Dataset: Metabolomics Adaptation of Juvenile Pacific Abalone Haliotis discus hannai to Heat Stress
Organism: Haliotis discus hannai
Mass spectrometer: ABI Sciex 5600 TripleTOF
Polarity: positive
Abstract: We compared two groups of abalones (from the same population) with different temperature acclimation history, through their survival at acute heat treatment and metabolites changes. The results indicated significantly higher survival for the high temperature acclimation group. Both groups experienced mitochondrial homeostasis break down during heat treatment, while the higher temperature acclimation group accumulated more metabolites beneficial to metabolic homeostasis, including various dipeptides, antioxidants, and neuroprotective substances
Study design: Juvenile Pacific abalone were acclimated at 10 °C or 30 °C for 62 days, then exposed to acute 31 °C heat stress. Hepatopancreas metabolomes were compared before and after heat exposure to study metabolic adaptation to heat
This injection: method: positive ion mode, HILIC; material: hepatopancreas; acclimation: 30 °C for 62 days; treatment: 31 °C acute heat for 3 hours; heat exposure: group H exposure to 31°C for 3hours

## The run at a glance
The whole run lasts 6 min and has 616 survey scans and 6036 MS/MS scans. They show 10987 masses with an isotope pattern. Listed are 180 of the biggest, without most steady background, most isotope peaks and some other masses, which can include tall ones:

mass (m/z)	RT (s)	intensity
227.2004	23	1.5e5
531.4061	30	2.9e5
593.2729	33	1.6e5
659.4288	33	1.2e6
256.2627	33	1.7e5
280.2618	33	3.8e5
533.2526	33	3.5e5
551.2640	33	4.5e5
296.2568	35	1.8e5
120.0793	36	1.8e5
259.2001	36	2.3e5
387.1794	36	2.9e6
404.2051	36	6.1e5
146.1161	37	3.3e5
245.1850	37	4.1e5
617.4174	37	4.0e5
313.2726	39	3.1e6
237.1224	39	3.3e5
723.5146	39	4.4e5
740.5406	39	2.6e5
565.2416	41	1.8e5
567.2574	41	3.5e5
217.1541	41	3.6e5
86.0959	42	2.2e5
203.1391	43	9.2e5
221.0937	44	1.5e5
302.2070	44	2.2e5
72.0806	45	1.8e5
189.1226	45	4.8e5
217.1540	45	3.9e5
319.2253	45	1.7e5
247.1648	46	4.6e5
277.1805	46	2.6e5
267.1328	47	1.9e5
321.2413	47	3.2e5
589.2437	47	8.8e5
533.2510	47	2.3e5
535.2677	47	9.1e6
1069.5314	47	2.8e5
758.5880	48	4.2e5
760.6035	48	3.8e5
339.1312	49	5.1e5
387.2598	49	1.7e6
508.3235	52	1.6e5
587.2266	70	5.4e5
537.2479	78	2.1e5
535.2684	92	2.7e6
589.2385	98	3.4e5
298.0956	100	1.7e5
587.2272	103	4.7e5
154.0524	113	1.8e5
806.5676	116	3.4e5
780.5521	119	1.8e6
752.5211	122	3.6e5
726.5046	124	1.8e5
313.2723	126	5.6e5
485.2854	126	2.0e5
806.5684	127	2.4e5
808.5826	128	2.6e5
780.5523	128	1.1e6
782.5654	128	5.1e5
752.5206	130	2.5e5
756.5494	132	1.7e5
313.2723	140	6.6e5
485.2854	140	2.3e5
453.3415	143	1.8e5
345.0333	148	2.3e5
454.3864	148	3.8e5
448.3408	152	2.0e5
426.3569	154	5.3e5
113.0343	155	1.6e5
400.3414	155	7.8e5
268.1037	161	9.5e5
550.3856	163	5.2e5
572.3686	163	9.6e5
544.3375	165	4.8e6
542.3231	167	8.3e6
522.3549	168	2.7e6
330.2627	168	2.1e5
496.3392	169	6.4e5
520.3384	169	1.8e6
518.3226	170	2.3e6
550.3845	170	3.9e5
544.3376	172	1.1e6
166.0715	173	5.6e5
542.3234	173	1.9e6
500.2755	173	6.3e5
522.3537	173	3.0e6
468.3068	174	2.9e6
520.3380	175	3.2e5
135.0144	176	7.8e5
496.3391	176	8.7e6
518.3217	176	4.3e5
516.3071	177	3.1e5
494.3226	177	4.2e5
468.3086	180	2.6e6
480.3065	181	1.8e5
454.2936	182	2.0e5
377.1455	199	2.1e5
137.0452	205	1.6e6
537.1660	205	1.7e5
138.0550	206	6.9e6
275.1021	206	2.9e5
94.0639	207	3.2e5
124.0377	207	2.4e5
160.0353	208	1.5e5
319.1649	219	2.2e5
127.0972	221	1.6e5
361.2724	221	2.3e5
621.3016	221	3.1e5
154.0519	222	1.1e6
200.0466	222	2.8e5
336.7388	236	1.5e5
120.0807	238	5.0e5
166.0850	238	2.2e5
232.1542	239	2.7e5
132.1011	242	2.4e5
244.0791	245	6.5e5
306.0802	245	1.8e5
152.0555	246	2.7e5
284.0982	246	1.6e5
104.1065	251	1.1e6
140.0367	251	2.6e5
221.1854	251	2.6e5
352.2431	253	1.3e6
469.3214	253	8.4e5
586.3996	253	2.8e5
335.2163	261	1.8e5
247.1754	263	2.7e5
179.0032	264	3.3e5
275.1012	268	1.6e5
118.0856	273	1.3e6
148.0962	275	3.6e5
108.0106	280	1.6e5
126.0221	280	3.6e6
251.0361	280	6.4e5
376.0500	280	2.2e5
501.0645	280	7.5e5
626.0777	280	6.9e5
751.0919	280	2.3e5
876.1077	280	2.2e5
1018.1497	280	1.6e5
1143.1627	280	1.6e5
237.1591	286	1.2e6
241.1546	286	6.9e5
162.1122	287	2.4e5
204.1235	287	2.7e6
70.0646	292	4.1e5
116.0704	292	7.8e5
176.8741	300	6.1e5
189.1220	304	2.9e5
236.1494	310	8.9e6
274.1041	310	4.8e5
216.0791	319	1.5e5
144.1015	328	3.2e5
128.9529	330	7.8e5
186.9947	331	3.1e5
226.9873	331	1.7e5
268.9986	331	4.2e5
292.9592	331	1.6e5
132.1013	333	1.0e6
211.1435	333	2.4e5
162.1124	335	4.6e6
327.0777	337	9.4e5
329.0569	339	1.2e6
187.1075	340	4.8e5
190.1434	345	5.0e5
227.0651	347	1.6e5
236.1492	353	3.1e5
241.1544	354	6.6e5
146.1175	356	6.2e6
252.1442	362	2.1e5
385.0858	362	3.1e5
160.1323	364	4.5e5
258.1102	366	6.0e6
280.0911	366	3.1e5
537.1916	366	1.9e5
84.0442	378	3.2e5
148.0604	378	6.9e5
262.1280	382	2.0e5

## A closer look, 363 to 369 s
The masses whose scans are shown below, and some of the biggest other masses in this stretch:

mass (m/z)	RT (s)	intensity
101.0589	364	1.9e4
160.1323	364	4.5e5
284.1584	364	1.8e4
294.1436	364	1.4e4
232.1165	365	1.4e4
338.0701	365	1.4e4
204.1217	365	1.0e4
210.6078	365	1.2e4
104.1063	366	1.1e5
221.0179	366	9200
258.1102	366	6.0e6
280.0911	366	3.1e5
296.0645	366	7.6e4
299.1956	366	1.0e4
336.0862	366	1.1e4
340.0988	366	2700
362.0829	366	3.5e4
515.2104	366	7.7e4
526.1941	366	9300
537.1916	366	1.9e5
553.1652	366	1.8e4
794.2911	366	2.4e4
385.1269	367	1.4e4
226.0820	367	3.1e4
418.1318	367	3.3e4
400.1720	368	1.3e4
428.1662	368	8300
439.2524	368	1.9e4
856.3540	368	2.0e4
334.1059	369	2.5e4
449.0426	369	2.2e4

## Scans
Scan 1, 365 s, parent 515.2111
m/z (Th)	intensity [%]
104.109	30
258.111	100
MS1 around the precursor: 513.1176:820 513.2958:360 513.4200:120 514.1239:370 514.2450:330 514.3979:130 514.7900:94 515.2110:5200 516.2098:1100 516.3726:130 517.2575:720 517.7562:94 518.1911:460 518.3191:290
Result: Composition C16H41N2O12P2+; not identified further. Class: Glycerophospholipids.
Fragment ions: 104.109 C5H14NO+ | 258.111 C8H21NO6P+

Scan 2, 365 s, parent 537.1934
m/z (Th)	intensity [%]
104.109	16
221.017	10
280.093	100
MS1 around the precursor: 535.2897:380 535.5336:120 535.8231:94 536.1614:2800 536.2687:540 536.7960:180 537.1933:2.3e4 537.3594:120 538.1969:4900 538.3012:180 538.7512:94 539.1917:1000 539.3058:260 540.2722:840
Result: Composition C16H40N2NaO12P2+; not identified further. Class: Glycerophospholipids.
Fragment ions: 104.109 C5H14NO+ | 280.093 C8H20NNaO6P+

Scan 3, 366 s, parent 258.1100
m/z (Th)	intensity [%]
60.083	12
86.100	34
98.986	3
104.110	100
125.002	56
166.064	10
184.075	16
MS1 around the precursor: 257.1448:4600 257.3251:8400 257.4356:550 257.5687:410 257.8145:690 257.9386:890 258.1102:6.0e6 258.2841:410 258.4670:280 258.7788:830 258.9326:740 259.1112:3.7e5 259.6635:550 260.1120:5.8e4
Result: [M+H]+, C8H20NO6P, C[N+](C)(C)CCOP(=O)([O-])OCC(O)CO, Glycero-3-phosphocholine [level 2]. Belongs to Glycerophospholipids.
Fragment ions: 98.986 H4O4P+ | 125.002 C2H6O4P+ | 166.064 C5H13NO3P+ (C3H8O3 lost) | 184.075 C5H15NO4P+ (C3H6O2 lost)

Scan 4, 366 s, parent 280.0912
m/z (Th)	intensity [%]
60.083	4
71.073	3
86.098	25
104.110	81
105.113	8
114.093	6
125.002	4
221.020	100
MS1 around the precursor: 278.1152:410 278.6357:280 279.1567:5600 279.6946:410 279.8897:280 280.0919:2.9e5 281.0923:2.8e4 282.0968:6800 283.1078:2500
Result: Appears at about the same time as scan 3, and together they fit one molecule, C8H20NO6P, as [M+H]+ there and [M+Na]+ here. [M+Na]+, C8H20NO6P, C(C[N+](C)(C)C)OP(=O)([O-])OCC(O)CO, Glycero-3-phosphocholine [level 2].
Fragment ions: 86.098 C5H12N+ | 221.020 C5H11NaO6P+ from *CCOP(=O)([O-])OCC(O)CO

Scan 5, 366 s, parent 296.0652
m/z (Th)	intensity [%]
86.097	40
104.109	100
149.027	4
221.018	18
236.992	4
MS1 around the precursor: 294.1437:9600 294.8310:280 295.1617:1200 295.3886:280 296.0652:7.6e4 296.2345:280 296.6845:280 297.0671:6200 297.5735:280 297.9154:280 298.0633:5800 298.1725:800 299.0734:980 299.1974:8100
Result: Appears at about the same time as scan 3, and the two masses fit one molecule, C8H20NO6P, as [M+H]+ there and [M+K]+ here. From this scan alone: By mass alone: 104.109 C5H14NO+, 86.097 C5H12N+.

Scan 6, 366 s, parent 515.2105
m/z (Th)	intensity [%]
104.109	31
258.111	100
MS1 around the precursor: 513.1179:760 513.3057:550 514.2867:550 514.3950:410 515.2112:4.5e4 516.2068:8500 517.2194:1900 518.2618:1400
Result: Elutes with scan 3, and together they fit one molecule, C8H20NO6P, as [M+H]+ there and [2M+H]+ here. The ion is then C16H41N2O12P2+.
Fragment ions: 104.109 C5H14NO+ | 258.111 C8H21NO6P+

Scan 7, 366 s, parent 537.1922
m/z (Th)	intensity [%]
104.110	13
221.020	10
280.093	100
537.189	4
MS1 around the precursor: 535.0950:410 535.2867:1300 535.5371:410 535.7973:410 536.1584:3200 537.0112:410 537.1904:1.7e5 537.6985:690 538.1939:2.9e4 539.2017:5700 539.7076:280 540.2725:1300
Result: Elutes with scan 3, and the two masses fit one molecule, C8H20NO6P, as [M+H]+ there and [2M+Na]+ here. That would make the ion C16H40N2NaO12P2+.
Fragment ions: 280.093 C8H20NNaO6P+

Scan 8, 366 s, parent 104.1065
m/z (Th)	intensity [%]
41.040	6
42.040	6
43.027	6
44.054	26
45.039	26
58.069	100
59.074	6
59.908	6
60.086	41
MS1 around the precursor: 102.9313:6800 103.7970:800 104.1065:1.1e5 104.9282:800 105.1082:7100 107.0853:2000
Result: Composition C5H14NO+; not identified further. Possibly formed in the source. Some main peaks are unassigned, so the spectrum may be mixed.

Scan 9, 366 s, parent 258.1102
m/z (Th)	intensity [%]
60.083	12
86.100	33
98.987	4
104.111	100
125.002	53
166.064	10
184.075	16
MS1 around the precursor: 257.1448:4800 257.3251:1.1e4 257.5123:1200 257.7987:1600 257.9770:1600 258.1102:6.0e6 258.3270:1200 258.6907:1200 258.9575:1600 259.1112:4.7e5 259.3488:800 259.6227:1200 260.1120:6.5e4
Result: Putatively Glycero-3-phosphocholine (C8H20NO6P, [M+H]+): C[N+](C)(C)CCOP(=O)([O-])OCC(O)CO. Compound class: Lipids and lipid-like molecules / Glycerophospholipids.
Fragment ions: 125.002 C2H6O4P+ | 166.064 C5H13NO3P+ (C3H8O3 lost) | 184.075 C5H15NO4P+ (C3H6O2 lost)

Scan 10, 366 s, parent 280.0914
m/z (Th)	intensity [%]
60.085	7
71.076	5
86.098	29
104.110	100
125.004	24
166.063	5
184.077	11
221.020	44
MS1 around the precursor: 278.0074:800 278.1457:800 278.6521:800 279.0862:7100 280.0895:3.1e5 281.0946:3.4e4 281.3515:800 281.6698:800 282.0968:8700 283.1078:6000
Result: Appears at about the same time as scan 3, and together they fit one molecule, C8H20NO6P, as [M+H]+ there and [M+Na]+ here. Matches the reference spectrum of Glycero-3-phosphocholine. Formula C8H20NO6P, ion [M+Na]+, structure C[N+](C)(C)CCOP(=O)([O-])OCC(O)CO.
Fragment ions: 86.098 C5H12N+ | 221.020 C5H11NaO6P+ from *CCOP(=O)([O-])OCC(O)CO

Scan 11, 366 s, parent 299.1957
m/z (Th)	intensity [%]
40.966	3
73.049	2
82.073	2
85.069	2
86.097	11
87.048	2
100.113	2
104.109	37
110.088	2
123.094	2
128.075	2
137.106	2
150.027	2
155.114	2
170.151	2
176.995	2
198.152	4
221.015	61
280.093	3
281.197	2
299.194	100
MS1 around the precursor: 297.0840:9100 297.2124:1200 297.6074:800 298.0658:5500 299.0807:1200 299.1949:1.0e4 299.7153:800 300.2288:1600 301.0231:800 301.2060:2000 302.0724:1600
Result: By mass alone: 104.109 C5H14NO+, 86.097 C5H12N+.

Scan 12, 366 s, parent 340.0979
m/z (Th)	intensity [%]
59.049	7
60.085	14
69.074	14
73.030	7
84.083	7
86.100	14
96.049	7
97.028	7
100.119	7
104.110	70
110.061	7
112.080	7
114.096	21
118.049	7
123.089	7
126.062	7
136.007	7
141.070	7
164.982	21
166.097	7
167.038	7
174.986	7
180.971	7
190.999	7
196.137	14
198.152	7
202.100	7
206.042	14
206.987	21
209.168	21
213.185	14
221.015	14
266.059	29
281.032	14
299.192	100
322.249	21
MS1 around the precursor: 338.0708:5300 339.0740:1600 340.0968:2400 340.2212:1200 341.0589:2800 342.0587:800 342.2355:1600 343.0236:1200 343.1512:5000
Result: By mass alone: 84.083 C5H10N+, 73.030 C3H5O2+, 59.049 C3H7O+.

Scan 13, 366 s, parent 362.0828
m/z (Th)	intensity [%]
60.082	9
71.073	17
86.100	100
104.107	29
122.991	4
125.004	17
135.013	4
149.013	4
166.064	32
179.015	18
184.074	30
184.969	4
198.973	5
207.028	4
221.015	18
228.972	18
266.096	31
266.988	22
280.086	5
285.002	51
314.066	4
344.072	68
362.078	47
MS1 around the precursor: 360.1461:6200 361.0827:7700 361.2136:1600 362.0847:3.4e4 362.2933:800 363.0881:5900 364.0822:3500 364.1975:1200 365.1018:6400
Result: By mass alone: 104.107 C5H14NO+, 60.082 C3H10N+.

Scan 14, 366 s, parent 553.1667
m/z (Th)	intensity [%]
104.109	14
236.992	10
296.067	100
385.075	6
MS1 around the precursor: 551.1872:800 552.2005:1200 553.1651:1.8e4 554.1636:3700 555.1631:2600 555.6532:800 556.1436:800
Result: Appears at about the same time as scan 3, and the two masses fit one molecule, C8H20NO6P, as [M+H]+ there and [2M+K]+ here. The ion is then C16H40KN2O12P2+.
Fragment ions: 104.109 C5H14NO+

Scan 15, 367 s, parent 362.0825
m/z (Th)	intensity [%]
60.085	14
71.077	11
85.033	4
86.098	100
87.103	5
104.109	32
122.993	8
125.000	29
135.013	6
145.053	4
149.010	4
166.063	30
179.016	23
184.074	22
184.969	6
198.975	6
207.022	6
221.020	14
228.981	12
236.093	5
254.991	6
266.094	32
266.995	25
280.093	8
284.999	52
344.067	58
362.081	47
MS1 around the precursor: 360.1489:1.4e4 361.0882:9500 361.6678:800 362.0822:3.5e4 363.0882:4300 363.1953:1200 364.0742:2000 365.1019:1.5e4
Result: By mass alone: 104.109 C5H14NO+, 86.098 C5H12N+.

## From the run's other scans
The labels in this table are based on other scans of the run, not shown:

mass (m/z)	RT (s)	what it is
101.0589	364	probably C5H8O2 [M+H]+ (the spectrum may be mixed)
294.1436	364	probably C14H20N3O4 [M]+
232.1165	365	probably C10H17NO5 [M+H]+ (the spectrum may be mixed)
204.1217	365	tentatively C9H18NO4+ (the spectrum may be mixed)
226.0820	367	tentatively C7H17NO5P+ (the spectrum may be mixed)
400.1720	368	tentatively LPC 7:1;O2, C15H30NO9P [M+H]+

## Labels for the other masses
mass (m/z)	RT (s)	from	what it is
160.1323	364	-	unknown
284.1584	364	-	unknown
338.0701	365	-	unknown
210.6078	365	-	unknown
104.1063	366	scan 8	probably C5H14NO+ (the spectrum may be mixed)
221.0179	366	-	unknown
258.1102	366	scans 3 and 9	putatively Glycero-3-phosphocholine, C8H20NO6P [M+H]+
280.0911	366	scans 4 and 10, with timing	probably [M+Na]+ of the molecule that gives 258.1102 (putatively Glycero-3-phosphocholine)
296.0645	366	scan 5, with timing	probably [M+K]+ of the molecule that gives 258.1102 (putatively Glycero-3-phosphocholine)
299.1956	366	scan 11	unknown
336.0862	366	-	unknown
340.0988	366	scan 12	unknown
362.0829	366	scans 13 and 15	unknown
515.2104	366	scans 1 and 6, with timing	probably [2M+H]+ of the molecule that gives 258.1102 (putatively Glycero-3-phosphocholine)
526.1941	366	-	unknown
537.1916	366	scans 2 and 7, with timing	probably [2M+Na]+ of the molecule that gives 258.1102 (putatively Glycero-3-phosphocholine)
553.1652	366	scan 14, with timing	probably [2M+K]+ of the molecule that gives 258.1102 (putatively Glycero-3-phosphocholine)
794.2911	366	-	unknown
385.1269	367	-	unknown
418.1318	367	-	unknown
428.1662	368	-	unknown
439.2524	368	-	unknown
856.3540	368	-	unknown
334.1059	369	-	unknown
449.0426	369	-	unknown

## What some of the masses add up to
- At 366 s, 6 masses probably come from one molecule, putatively Glycero-3-phosphocholine (C8H20NO6P): 258.1102 [M+H]+, 280.0911 [M+Na]+, 296.0645 [M+K]+, 515.2104 [2M+H]+, 537.1916 [2M+Na]+ and 553.1652 [2M+K]+.